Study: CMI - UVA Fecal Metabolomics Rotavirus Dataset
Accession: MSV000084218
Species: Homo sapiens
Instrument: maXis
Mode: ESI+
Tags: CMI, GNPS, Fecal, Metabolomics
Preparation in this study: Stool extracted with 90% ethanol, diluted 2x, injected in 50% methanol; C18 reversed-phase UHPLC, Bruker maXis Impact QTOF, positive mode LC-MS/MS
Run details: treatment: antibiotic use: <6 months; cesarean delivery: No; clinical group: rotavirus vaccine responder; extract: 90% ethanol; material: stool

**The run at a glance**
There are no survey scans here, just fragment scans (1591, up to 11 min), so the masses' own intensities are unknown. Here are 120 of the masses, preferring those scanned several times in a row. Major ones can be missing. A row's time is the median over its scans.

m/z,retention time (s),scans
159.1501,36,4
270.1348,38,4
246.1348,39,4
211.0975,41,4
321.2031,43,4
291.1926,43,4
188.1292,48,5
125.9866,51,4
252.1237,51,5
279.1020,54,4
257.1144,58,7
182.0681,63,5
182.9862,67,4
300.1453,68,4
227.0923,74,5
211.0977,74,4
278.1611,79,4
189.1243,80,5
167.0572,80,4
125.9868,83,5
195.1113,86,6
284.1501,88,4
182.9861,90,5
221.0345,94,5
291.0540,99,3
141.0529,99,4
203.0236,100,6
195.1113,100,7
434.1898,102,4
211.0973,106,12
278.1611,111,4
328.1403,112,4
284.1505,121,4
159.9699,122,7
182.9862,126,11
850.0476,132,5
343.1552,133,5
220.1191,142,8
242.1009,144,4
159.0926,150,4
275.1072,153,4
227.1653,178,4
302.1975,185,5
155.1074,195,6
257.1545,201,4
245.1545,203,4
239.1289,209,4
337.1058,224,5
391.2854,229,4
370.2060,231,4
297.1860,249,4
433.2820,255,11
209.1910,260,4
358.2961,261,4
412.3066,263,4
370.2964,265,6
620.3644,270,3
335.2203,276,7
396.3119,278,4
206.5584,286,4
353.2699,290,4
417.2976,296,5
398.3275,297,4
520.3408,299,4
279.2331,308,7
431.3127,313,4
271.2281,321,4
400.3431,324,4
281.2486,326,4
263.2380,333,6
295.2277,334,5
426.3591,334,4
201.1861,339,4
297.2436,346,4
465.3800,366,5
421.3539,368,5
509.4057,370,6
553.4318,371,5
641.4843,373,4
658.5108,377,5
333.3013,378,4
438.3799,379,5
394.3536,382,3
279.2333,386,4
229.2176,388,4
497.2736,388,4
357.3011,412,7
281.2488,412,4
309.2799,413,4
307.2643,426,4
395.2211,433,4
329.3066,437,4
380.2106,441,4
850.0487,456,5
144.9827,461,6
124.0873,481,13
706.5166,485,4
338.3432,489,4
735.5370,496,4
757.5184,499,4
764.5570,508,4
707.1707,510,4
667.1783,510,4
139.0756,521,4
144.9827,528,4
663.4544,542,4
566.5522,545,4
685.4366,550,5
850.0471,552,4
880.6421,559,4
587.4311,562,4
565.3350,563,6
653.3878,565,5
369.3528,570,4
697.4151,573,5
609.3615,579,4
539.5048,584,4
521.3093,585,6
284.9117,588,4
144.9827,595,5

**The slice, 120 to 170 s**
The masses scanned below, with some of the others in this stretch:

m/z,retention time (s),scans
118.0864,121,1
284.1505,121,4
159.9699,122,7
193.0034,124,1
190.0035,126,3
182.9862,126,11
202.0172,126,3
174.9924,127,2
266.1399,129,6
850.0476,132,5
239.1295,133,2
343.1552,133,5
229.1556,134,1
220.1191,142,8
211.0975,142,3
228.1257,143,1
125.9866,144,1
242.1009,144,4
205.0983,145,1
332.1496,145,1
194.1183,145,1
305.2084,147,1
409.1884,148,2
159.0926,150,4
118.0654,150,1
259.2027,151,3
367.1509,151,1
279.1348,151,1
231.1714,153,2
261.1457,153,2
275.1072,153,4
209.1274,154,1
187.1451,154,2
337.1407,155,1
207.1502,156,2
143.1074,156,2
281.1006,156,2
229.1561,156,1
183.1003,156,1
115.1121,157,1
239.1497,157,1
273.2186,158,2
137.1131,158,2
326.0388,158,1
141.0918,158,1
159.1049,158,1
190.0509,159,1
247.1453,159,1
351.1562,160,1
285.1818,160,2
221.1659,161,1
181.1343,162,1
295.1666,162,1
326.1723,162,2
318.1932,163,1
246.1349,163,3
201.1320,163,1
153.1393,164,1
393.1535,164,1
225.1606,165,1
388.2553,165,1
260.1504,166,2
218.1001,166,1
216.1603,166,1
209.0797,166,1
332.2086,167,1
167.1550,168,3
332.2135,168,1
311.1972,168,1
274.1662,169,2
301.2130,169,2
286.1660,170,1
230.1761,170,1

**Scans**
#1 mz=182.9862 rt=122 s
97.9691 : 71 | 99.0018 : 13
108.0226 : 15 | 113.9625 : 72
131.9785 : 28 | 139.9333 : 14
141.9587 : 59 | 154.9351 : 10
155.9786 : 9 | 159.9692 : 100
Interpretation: Likely inorganic or metal-containing ion.

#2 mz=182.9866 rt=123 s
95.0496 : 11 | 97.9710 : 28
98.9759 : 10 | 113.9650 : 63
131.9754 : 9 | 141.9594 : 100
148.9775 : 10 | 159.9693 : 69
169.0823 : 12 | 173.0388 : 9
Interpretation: Likely inorganic or metal-containing ion. This scan alone may not settle the call.

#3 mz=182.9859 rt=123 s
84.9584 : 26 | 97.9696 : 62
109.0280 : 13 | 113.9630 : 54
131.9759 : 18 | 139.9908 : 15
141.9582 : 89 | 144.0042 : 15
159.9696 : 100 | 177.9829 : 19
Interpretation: Likely inorganic or metal-containing ion.

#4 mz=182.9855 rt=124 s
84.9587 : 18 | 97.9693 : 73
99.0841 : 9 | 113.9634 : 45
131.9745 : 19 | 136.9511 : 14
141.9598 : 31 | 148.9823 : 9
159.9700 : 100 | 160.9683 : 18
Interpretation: Likely inorganic or metal-containing ion.

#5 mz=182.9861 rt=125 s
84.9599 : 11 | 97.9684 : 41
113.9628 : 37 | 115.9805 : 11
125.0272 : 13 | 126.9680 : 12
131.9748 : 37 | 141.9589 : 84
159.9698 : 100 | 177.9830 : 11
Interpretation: Likely inorganic or metal-containing ion.

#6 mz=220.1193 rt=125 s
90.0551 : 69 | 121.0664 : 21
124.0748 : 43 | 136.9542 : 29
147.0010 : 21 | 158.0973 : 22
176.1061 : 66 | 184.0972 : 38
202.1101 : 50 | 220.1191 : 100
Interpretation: Tentatively pantothenic acid, CC(C)(CO)C(O)C(=O)NCCC(=O)O (C9H17NO5, [M+H]+). Some main peaks are unassigned, so the spectrum may be mixed.

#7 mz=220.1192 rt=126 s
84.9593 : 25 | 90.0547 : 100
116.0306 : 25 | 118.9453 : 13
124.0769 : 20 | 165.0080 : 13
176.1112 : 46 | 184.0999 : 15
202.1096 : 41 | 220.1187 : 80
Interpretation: Tentatively pantothenic acid, CC(C)(CO)C(O)C(=O)NCCC(=O)O (C9H17NO5, [M+H]+).

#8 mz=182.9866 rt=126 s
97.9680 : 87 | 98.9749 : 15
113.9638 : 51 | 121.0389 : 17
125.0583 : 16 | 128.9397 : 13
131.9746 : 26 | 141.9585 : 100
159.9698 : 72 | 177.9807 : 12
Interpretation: Likely inorganic or metal-containing ion.

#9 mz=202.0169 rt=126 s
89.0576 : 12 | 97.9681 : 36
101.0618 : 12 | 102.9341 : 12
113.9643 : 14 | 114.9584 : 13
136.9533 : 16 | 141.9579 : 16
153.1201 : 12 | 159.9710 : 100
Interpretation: Mass differences fit C3H6 to 159.9710. No formula scored well. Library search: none.

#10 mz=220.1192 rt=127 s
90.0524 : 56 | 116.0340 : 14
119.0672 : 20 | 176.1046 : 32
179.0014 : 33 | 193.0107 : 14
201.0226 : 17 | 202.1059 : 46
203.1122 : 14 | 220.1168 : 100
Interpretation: Small ions: 116.0340 C4H6NO3+. No formula scored well. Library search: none.

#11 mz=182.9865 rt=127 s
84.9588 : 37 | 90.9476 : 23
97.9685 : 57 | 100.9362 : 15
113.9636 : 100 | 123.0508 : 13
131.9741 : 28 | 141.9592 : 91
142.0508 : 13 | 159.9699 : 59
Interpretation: Likely inorganic or metal-containing ion.

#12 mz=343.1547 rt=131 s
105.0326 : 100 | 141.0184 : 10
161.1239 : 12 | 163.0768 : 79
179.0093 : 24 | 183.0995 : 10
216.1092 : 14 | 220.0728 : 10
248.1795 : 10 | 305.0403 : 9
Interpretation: Composition C20H23O5+; not identified further.

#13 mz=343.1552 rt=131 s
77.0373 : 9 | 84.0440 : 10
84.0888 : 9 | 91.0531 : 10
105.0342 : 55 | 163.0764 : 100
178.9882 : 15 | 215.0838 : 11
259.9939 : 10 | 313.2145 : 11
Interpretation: Likely Di(propylene glycol) dibenzoate, CC(COCC(C)OC(=O)c1ccccc1)OC(=O)c1ccccc1 or a close isomer (C20H22O5, [M+H]+).
Peak assignments:
m/z 163.0764 C10H11O2+
m/z 105.0342 C7H5O+
Ranked candidates for C20H22O5 [M+H]+:
Di(propylene glycol) dibenzoate, CC(COCC(C)OC(=O)c1ccccc1)OC(=O)c1ccccc1: 43%
3-(3-benzoyloxypropoxy)propyl benzoate, O=C(OCCCOCCCOC(=O)c1ccccc1)c1ccccc1: 7%
2-(2-benzoyloxypropoxy)propyl benzoate, CC(COC(=O)c1ccccc1)OCC(C)OC(=O)c1ccccc1: 7%
3-(2-benzoyloxypropoxy)propyl benzoate, CC(COCCCOC(=O)c1ccccc1)OC(=O)c1ccccc1: 4%
other: 39%

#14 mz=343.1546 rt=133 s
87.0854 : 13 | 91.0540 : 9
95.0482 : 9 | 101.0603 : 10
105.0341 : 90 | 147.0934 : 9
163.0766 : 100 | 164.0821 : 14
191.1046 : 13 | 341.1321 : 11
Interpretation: Tentatively Di(propylene glycol) dibenzoate, CC(COCC(C)OC(=O)c1ccccc1)OC(=O)c1ccccc1 (C20H22O5, [M+H]+). Class: Benzene and substituted derivatives.
Peak assignments:
m/z 163.0766 C10H11O2+
m/z 105.0341 C7H5O+
m/z 101.0603 C5H9O2+
m/z 91.0540 C7H7+
Ranked candidates for C20H22O5 [M+H]+:
Di(propylene glycol) dibenzoate, CC(COCC(C)OC(=O)c1ccccc1)OC(=O)c1ccccc1: 52%
3-(3-benzoyloxypropoxy)propyl benzoate, O=C(OCCCOCCCOC(=O)c1ccccc1)c1ccccc1: 7%
2-(2-benzoyloxypropoxy)propyl benzoate, CC(COC(=O)c1ccccc1)OCC(C)OC(=O)c1ccccc1: 5%
other: 36%

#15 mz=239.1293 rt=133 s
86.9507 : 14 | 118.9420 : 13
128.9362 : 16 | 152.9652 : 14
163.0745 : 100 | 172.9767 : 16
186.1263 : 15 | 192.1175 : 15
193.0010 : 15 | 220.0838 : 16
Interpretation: Composition C13H19O4+; not identified further. This scan alone may not settle the call. Some main peaks are unassigned, so the spectrum may be mixed.

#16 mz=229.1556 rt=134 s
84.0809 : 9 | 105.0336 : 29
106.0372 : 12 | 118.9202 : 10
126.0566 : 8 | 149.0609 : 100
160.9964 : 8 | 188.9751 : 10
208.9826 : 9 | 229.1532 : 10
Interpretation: Small ions: 84.0809 C5H10N+. No formula scored well. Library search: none.

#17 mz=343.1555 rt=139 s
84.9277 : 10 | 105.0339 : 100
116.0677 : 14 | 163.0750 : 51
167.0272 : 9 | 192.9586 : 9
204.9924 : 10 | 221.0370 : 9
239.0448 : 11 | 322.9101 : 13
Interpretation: Likely Di(propylene glycol) dibenzoate, CC(COCC(C)OC(=O)c1ccccc1)OC(=O)c1ccccc1 or a close isomer (C20H22O5, [M+H]+).
Peak assignments:
m/z 105.0339 C7H5O+
Ranked candidates for C20H22O5 [M+H]+:
Di(propylene glycol) dibenzoate, CC(COCC(C)OC(=O)c1ccccc1)OC(=O)c1ccccc1: 43%
3-(2-benzoyloxypropoxy)propyl benzoate, CC(COCCCOC(=O)c1ccccc1)OC(=O)c1ccccc1: 10%
2-(2-benzoyloxypropoxy)propyl benzoate, CC(COC(=O)c1ccccc1)OCC(C)OC(=O)c1ccccc1: 8%
other: 39%

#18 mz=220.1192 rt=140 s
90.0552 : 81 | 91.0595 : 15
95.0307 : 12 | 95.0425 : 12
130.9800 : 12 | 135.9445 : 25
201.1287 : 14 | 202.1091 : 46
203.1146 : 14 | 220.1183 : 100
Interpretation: Tentatively pantothenic acid, CC(C)(CO)C(O)C(=O)NCCC(=O)O (C9H17NO5, [M+H]+).

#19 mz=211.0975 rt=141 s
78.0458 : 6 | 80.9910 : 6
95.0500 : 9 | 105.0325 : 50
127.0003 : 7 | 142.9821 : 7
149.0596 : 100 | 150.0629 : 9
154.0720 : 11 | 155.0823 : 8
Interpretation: Likely 2-(2-Hydroxyethoxy)ethyl benzoate, O=C(OCCOCCO)c1ccccc1 (C11H14O4, [M+H]+). This scan alone may not settle the call.
Peak assignments:
m/z 149.0596 C9H9O2+ (C2H6O2 lost)
m/z 95.0500 C6H7O+
Ranked candidates for C11H14O4 [M+H]+:
2-(2-Hydroxyethoxy)ethyl benzoate, O=C(OCCOCCO)c1ccccc1: 77%
other: 23%

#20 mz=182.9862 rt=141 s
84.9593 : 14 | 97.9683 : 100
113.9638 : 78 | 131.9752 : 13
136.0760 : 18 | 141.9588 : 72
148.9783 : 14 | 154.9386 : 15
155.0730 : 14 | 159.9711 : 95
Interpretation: Likely inorganic or metal-containing ion.

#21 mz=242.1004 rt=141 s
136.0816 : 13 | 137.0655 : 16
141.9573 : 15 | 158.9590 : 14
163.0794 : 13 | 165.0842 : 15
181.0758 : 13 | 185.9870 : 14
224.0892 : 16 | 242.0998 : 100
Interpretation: This mass peaks at the same time as that of scan 6, and the two masses fit one molecule, C9H17NO5, as [M+H]+ there and [M+Na]+ here. The ion is then C9H17NNaO5+.

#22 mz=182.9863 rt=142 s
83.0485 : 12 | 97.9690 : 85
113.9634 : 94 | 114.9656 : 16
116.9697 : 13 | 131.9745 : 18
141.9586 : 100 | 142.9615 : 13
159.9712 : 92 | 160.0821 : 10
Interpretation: Likely inorganic or metal-containing ion.

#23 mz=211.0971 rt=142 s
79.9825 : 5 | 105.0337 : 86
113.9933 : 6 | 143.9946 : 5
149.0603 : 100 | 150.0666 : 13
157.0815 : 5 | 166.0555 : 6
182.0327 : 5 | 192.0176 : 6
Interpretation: Likely 2-(2-Hydroxyethoxy)ethyl benzoate, O=C(OCCOCCO)c1ccccc1 (C11H14O4, [M+H]+). This scan alone may not settle the call.
Peak assignments:
m/z 149.0603 C9H9O2+ (C2H6O2 lost)
m/z 105.0337 C7H5O+ benzoyl
Ranked candidates for C11H14O4 [M+H]+:
2-(2-Hydroxyethoxy)ethyl benzoate, O=C(OCCOCCO)c1ccccc1: 77%
other: 23%

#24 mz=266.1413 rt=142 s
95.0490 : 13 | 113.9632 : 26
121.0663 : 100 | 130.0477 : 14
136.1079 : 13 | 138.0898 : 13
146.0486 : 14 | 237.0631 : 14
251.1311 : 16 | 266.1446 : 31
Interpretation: Tentative composition C14H20NO4+. This scan alone may not settle the call. Some main peaks are unassigned, so the spectrum may be mixed.

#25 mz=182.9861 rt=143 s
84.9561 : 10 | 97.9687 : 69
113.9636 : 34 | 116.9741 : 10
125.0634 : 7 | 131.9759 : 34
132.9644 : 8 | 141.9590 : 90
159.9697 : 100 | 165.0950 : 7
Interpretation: Likely inorganic or metal-containing ion.

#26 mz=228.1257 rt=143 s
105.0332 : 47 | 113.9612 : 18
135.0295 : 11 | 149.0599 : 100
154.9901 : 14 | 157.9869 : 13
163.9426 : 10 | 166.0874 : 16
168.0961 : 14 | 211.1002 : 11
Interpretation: Mass differences fit NH3 to 211.1002. No formula scored well. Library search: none.

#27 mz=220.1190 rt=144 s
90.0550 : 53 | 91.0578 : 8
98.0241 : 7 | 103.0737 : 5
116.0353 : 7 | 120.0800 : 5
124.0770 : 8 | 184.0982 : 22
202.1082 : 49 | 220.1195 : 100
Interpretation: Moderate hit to pantothenic acid, C(=O)(O)CCNC(=O)C(O)C(C)(C)CO; C9H17NO5 as [M+H]+. The formula is firmer than the structure.
Peak assignments:
m/z 220.1195 C9H18NO5+ (precursor)
m/z 202.1082 C9H16NO4+ (H2O lost)
m/z 184.0982 C9H14NO3+ (2 H2O lost)
m/z 124.0770 C7H10NO+
m/z 116.0353 C4H6NO3+
m/z 98.0241 C4H4NO2+
m/z 90.0550 C3H8NO2+

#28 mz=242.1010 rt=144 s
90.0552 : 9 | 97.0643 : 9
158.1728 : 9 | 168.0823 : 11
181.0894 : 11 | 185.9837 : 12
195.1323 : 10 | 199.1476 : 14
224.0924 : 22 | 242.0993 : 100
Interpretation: This mass peaks at the same time as that of scan 6, and together they fit one molecule, C9H17NO5, as [M+H]+ there and [M+Na]+ here. So this ion is probably C9H17NNaO5+.

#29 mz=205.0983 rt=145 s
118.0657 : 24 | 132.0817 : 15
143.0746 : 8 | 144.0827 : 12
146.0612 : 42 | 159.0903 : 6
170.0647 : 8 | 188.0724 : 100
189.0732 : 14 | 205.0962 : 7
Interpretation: Likely Tryptophan, NC(Cc1c[nH]c2ccccc12)C(=O)O (C11H12N2O2, [M+H]+). Class: Indoles and derivatives. This scan alone may not settle the call.
Peak assignments:
m/z 205.0962 C11H13N2O2+ (precursor)
m/z 188.0724 C11H10NO2+ (NH3 lost)
m/z 146.0612 C9H8NO+ (C2H5NO lost)
m/z 132.0817 C9H10N+ (C2H3NO2 lost)
m/z 118.0657 C8H8N+ (C3H5NO2 lost)
Ranked candidates for C11H12N2O2 [M+H]+:
Tryptophan, NC(Cc1c[nH]c2ccccc12)C(=O)O: 79%
other: 21%

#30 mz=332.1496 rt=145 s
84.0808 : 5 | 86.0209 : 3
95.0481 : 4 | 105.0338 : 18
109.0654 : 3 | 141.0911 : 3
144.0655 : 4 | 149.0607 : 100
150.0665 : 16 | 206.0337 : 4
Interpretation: Diethylene glycol dibenzoate, O=C(OCCOCCOC(=O)c1ccccc1)c1ccccc1; C18H18O5, [M+NH4]+. No standard was run. Class: Benzene and substituted derivatives.
Peak assignments:
m/z 149.0607 C9H9O2+
m/z 105.0338 C7H5O+ benzoyl
Ranked candidates for C18H18O5 [M+NH4]+:
Diethylene glycol dibenzoate, O=C(OCCOCCOC(=O)c1ccccc1)c1ccccc1: 91%
other: 9%

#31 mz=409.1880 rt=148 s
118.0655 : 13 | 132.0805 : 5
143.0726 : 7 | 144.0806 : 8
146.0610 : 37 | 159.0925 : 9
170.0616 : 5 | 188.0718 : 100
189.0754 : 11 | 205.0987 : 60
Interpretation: Comes out with scan 29, and together they fit one molecule, C11H12N2O2, as [M+H]+ there and [2M+H]+ here. So this ion is probably C22H25N4O4+.
Peak assignments:
m/z 205.0987 C11H13N2O2+
m/z 188.0718 C11H10NO2+
m/z 170.0616 C11H8NO+
m/z 159.0925 C10H11N2+
m/z 146.0610 C9H8NO+
m/z 144.0806 C10H10N+
m/z 132.0805 C9H10N+
m/z 118.0655 C8H8N+

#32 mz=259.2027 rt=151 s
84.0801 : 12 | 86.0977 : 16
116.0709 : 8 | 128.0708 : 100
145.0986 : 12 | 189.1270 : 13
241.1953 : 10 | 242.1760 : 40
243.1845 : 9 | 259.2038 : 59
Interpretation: C13H27N2O3+; most likely C13H26N2O3 as [M+H]+. No structure assigned.
Peak assignments:
m/z 259.2038 C13H27N2O3+ (precursor)
m/z 242.1760 C13H24NO3+ (NH3 lost)
m/z 145.0986 C6H13N2O2+
m/z 128.0708 C6H10NO2+
m/z 116.0709 C5H10NO2+
m/z 86.0977 C5H12N+
m/z 84.0801 C5H10N+

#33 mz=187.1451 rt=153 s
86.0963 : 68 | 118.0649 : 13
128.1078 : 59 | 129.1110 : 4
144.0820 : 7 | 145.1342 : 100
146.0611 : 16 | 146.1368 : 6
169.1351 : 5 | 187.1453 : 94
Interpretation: [M+H]+ of N-(5-acetamidopentyl)acetamide (C9H18N2O2); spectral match. CC(=O)NCCCCCNC(C)=O.
Peak assignments:
m/z 187.1453 C9H19N2O2+ (precursor)
m/z 169.1351 C9H17N2O+ (H2O lost)
m/z 145.1342 C7H17N2O+ (C2H2O lost)
m/z 128.1078 C7H14NO+ (C2H5NO lost)
m/z 86.0963 C5H12N+

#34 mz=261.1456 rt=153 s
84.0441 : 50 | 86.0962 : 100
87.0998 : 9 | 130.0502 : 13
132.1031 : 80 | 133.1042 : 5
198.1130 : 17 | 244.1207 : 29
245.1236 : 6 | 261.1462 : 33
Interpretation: Level 2: gamma-Glutamylleucine | C11H20N2O5 | [M+H]+ | CC(C)CC(NC(=O)CCC(N)C(=O)O)C(=O)O No standard was run, so an isomer is possible.
Peak assignments:
m/z 261.1462 C11H21N2O5+ (precursor)
m/z 198.1130 C10H16NO3+ (CH5NO2 lost)
m/z 132.1031 C6H14NO2+
m/z 130.0502 C5H8NO3+
m/z 86.0962 C5H12N+
m/z 84.0441 C4H6NO+

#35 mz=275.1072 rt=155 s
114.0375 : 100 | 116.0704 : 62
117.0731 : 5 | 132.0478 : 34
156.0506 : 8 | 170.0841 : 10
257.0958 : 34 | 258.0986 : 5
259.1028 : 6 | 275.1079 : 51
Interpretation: C11H19N2O4S+; most likely C11H18N2O4S as [M+H]+. No structure assigned.
Peak assignments:
m/z 275.1079 C11H19N2O4S+ (precursor)
m/z 257.0958 C11H17N2O3S+ (H2O lost)
m/z 132.0478 C5H10NOS+
m/z 116.0704 C5H10NO2+
m/z 114.0375 C5H8NS+

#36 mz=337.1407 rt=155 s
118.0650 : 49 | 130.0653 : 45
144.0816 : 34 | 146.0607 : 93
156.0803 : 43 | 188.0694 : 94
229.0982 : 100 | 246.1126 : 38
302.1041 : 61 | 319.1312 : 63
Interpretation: C16H21N2O6+; most likely C16H20N2O6 as [M+H]+. No structure assigned.
Peak assignments:
m/z 319.1312 C16H19N2O5+ (H2O lost)
m/z 302.1041 C16H16NO5+ (H2O + NH3 lost)
m/z 246.1126 C14H16NO3+ (C2H5NO3 lost)
m/z 229.0982 C13H13N2O2+
m/z 146.0607 C9H8NO+
m/z 144.0816 C10H10N+
m/z 130.0653 C9H8N+
m/z 118.0650 C8H8N+
Ranked candidates for C16H20N2O6 [M+H]+:
NC(Cc1cn(C2OCC(O)C(O)C2O)c2ccccc12)C(=O)O: 8%
NC(Cc1c(C2OCC(O)C(O)C2O)[nH]c2ccccc12)C(=O)O: 8%
NC(Cc1cn(C2OC(CO)C(O)C2O)c2ccccc12)C(=O)O (in silico): 5%
O=C(O)C1Cc2c([nH]c3ccccc23)C(C(O)C(O)C(O)CO)N1: 5%
other: 74%

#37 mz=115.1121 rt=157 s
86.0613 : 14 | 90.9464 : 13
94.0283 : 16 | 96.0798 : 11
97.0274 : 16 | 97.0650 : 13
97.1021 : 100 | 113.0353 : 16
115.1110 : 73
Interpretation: C7H15O+; most likely C7H14O as [M+H]+. No structure assigned.
Peak assignments:
m/z 115.1110 C7H15O+ (precursor)
m/z 97.1021 C7H13+ (H2O lost)
Ranked candidates for C7H14O [M+H]+:
2-ethyl-2-methylcyclobutan-1-ol, CCC1(C)CCC1O: 27%
2-methylcyclohexan-1-ol, CC1CCCCC1O: 18%
2,2,3,4-tetramethyloxetane, CC1OC(C)(C)C1C: 8%
other: 47%

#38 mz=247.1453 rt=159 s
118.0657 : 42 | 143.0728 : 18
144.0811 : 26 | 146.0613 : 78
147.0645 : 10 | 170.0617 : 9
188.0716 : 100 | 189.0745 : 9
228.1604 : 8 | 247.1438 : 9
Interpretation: Composition C14H19N2O2+; not identified further. Class: Carboxylic acids and derivatives.
Peak assignments:
m/z 247.1438 C14H19N2O2+ (precursor)
m/z 188.0716 C11H10NO2+ (C3H9N lost)
m/z 146.0613 C9H8NO+
m/z 144.0811 C10H10N+
m/z 143.0728 C10H9N+•
m/z 118.0657 C8H8N+

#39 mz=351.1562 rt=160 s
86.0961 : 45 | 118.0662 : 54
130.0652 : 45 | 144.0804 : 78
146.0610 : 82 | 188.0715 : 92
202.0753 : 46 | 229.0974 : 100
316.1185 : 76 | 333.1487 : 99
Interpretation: C17H23N2O6+; most likely C17H22N2O6 as [M+H]+. No structure assigned.
Peak assignments:
m/z 316.1185 C17H18NO5+ (H2O + NH3 lost)
m/z 229.0974 C13H13N2O2+
m/z 202.0753 C11H10N2O2+•
m/z 188.0715 C11H10NO2+
m/z 146.0610 C9H8NO+
m/z 144.0804 C10H10N+
m/z 130.0652 C9H8N+
m/z 118.0662 C8H8N+
m/z 86.0961 C5H12N+

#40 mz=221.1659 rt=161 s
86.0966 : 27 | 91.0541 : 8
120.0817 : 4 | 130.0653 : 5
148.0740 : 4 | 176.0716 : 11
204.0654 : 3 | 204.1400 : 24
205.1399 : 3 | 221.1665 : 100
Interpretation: Tentative composition C13H21N2O+. This ion alone may not settle the call.
Peak assignments:
m/z 221.1665 C13H21N2O+ (precursor)
m/z 204.1400 C13H18NO+ (NH3 lost)
m/z 120.0817 C8H10N+
m/z 91.0541 C7H7+
m/z 86.0966 C5H12N+

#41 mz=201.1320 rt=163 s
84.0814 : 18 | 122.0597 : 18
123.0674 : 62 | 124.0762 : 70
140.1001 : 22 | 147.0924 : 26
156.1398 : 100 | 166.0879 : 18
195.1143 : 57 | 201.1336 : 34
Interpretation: No formula scored well. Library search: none.

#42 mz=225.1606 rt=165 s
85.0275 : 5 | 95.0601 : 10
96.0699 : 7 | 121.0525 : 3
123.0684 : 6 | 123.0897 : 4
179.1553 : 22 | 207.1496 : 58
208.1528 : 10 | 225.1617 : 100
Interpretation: C12H21N2O2+; most likely C12H20N2O2 as [M+H]+. No structure assigned. This scan alone may not settle the call.
Peak assignments:
m/z 225.1617 C12H21N2O2+ (precursor)
m/z 207.1496 C12H19N2O+ (H2O lost)
m/z 179.1553 C11H19N2+ (CH2O2 lost)
m/z 123.0684 C7H9NO+•
m/z 95.0601 C5H7N2+
Ranked candidates for C12H20N2O2 [M+H]+:
8-(1-methylimidazol-2-yl)octanoic acid, Cn1ccnc1CCCCCCCC(=O)O: 14%
other: 86%

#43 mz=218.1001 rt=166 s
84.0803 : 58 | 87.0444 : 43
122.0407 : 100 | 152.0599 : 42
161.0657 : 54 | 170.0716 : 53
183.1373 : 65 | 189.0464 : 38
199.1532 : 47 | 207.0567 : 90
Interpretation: Small ions: 84.0803 C5H10N+. No formula scored well. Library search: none.

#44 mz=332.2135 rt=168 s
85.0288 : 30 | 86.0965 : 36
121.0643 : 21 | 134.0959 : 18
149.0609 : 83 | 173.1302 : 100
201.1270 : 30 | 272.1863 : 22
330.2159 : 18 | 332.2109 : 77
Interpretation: Small ions: 86.0965 C5H12N+, 85.0288 C4H5O2+. No formula scored well. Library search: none.

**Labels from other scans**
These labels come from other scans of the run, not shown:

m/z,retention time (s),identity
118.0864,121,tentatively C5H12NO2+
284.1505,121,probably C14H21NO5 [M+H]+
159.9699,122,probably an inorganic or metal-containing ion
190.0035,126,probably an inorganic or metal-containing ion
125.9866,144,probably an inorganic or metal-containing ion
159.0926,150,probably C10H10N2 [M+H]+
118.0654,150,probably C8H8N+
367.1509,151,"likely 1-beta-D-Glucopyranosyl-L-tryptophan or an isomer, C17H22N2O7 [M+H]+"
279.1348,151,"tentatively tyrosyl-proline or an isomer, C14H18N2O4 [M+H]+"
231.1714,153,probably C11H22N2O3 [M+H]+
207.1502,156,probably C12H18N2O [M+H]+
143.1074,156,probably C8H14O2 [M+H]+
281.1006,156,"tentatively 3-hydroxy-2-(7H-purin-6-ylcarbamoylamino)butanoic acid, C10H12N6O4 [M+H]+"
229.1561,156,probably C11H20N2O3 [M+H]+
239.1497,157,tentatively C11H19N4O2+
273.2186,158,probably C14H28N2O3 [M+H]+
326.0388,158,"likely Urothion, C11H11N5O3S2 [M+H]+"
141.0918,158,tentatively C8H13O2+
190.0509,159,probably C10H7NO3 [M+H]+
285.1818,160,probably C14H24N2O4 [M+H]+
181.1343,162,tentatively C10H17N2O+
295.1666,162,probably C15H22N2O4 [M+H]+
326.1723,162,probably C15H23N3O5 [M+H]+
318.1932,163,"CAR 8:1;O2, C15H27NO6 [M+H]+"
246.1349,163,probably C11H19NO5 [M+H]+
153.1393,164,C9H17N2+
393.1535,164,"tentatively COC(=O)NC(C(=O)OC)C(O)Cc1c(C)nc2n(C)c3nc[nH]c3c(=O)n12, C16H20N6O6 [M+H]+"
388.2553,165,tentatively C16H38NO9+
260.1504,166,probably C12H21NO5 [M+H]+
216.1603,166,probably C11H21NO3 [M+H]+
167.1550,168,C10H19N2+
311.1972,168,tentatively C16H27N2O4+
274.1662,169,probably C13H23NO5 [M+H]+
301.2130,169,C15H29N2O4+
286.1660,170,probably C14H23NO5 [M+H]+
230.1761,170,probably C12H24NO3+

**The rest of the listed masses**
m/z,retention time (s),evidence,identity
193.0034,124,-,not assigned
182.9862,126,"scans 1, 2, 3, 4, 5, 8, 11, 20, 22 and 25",probably an inorganic or metal-containing ion
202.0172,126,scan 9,not assigned
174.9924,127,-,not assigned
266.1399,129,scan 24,tentatively C14H20NO4+ (the spectrum may be mixed)
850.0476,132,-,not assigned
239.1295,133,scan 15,probably C13H19O4+ (the spectrum may be mixed)
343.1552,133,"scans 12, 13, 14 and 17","likely Di(propylene glycol) dibenzoate or an isomer, C20H22O5 [M+H]+, usually a lab contaminant"
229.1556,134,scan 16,not assigned
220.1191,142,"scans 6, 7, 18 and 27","tentatively pantothenic acid, C9H17NO5 [M+H]+ (the spectrum may be mixed)"
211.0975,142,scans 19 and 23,"likely 2-(2-Hydroxyethoxy)ethyl benzoate, C11H14O4 [M+H]+, usually a lab contaminant"
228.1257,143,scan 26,not assigned
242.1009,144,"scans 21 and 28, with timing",probably [M+Na]+ of the molecule that gives 220.1191 (tentatively pantothenic acid)
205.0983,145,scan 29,"likely Tryptophan, C11H12N2O2 [M+H]+"
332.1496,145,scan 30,"Diethylene glycol dibenzoate, C18H18O5 [M+NH4]+, usually a lab contaminant"
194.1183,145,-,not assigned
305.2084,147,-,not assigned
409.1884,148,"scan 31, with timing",probably [2M+H]+ of the molecule that gives 205.0983 (likely Tryptophan)
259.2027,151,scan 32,probably C13H26N2O3 [M+H]+
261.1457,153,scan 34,"putatively gamma-Glutamylleucine or an isomer, C11H20N2O5 [M+H]+"
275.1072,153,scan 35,probably C11H18N2O4S [M+H]+
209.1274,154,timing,probably [M+Na]+ of the molecule that gives 187.1451 (putatively N-(5-acetamidopentyl)acetamide)
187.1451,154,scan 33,"putatively N-(5-acetamidopentyl)acetamide, C9H18N2O2 [M+H]+"
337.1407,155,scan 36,probably C16H20N2O6 [M+H]+
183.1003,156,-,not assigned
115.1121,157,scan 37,probably C7H14O [M+H]+
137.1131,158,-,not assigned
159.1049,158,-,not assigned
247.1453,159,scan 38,C14H19N2O2+
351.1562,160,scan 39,probably C17H22N2O6 [M+H]+
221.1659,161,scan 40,tentatively C13H21N2O+
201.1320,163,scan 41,not assigned
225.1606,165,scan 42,probably C12H20N2O2 [M+H]+
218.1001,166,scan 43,not assigned
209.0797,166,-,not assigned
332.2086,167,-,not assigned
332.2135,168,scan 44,not assigned

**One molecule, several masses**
- At 142 s, 2 masses probably come from one molecule, tentatively pantothenic acid (C9H17NO5): 220.1191 [M+H]+ and 242.1009 [M+Na]+.
- At 145 s, 2 masses probably come from one molecule, likely Tryptophan (C11H12N2O2): 205.0983 [M+H]+ and 409.1884 [2M+H]+.
- At 154 s, 2 masses probably come from one molecule, putatively N-(5-acetamidopentyl)acetamide (C9H18N2O2): 187.1451 [M+H]+ and 209.1274 [M+Na]+.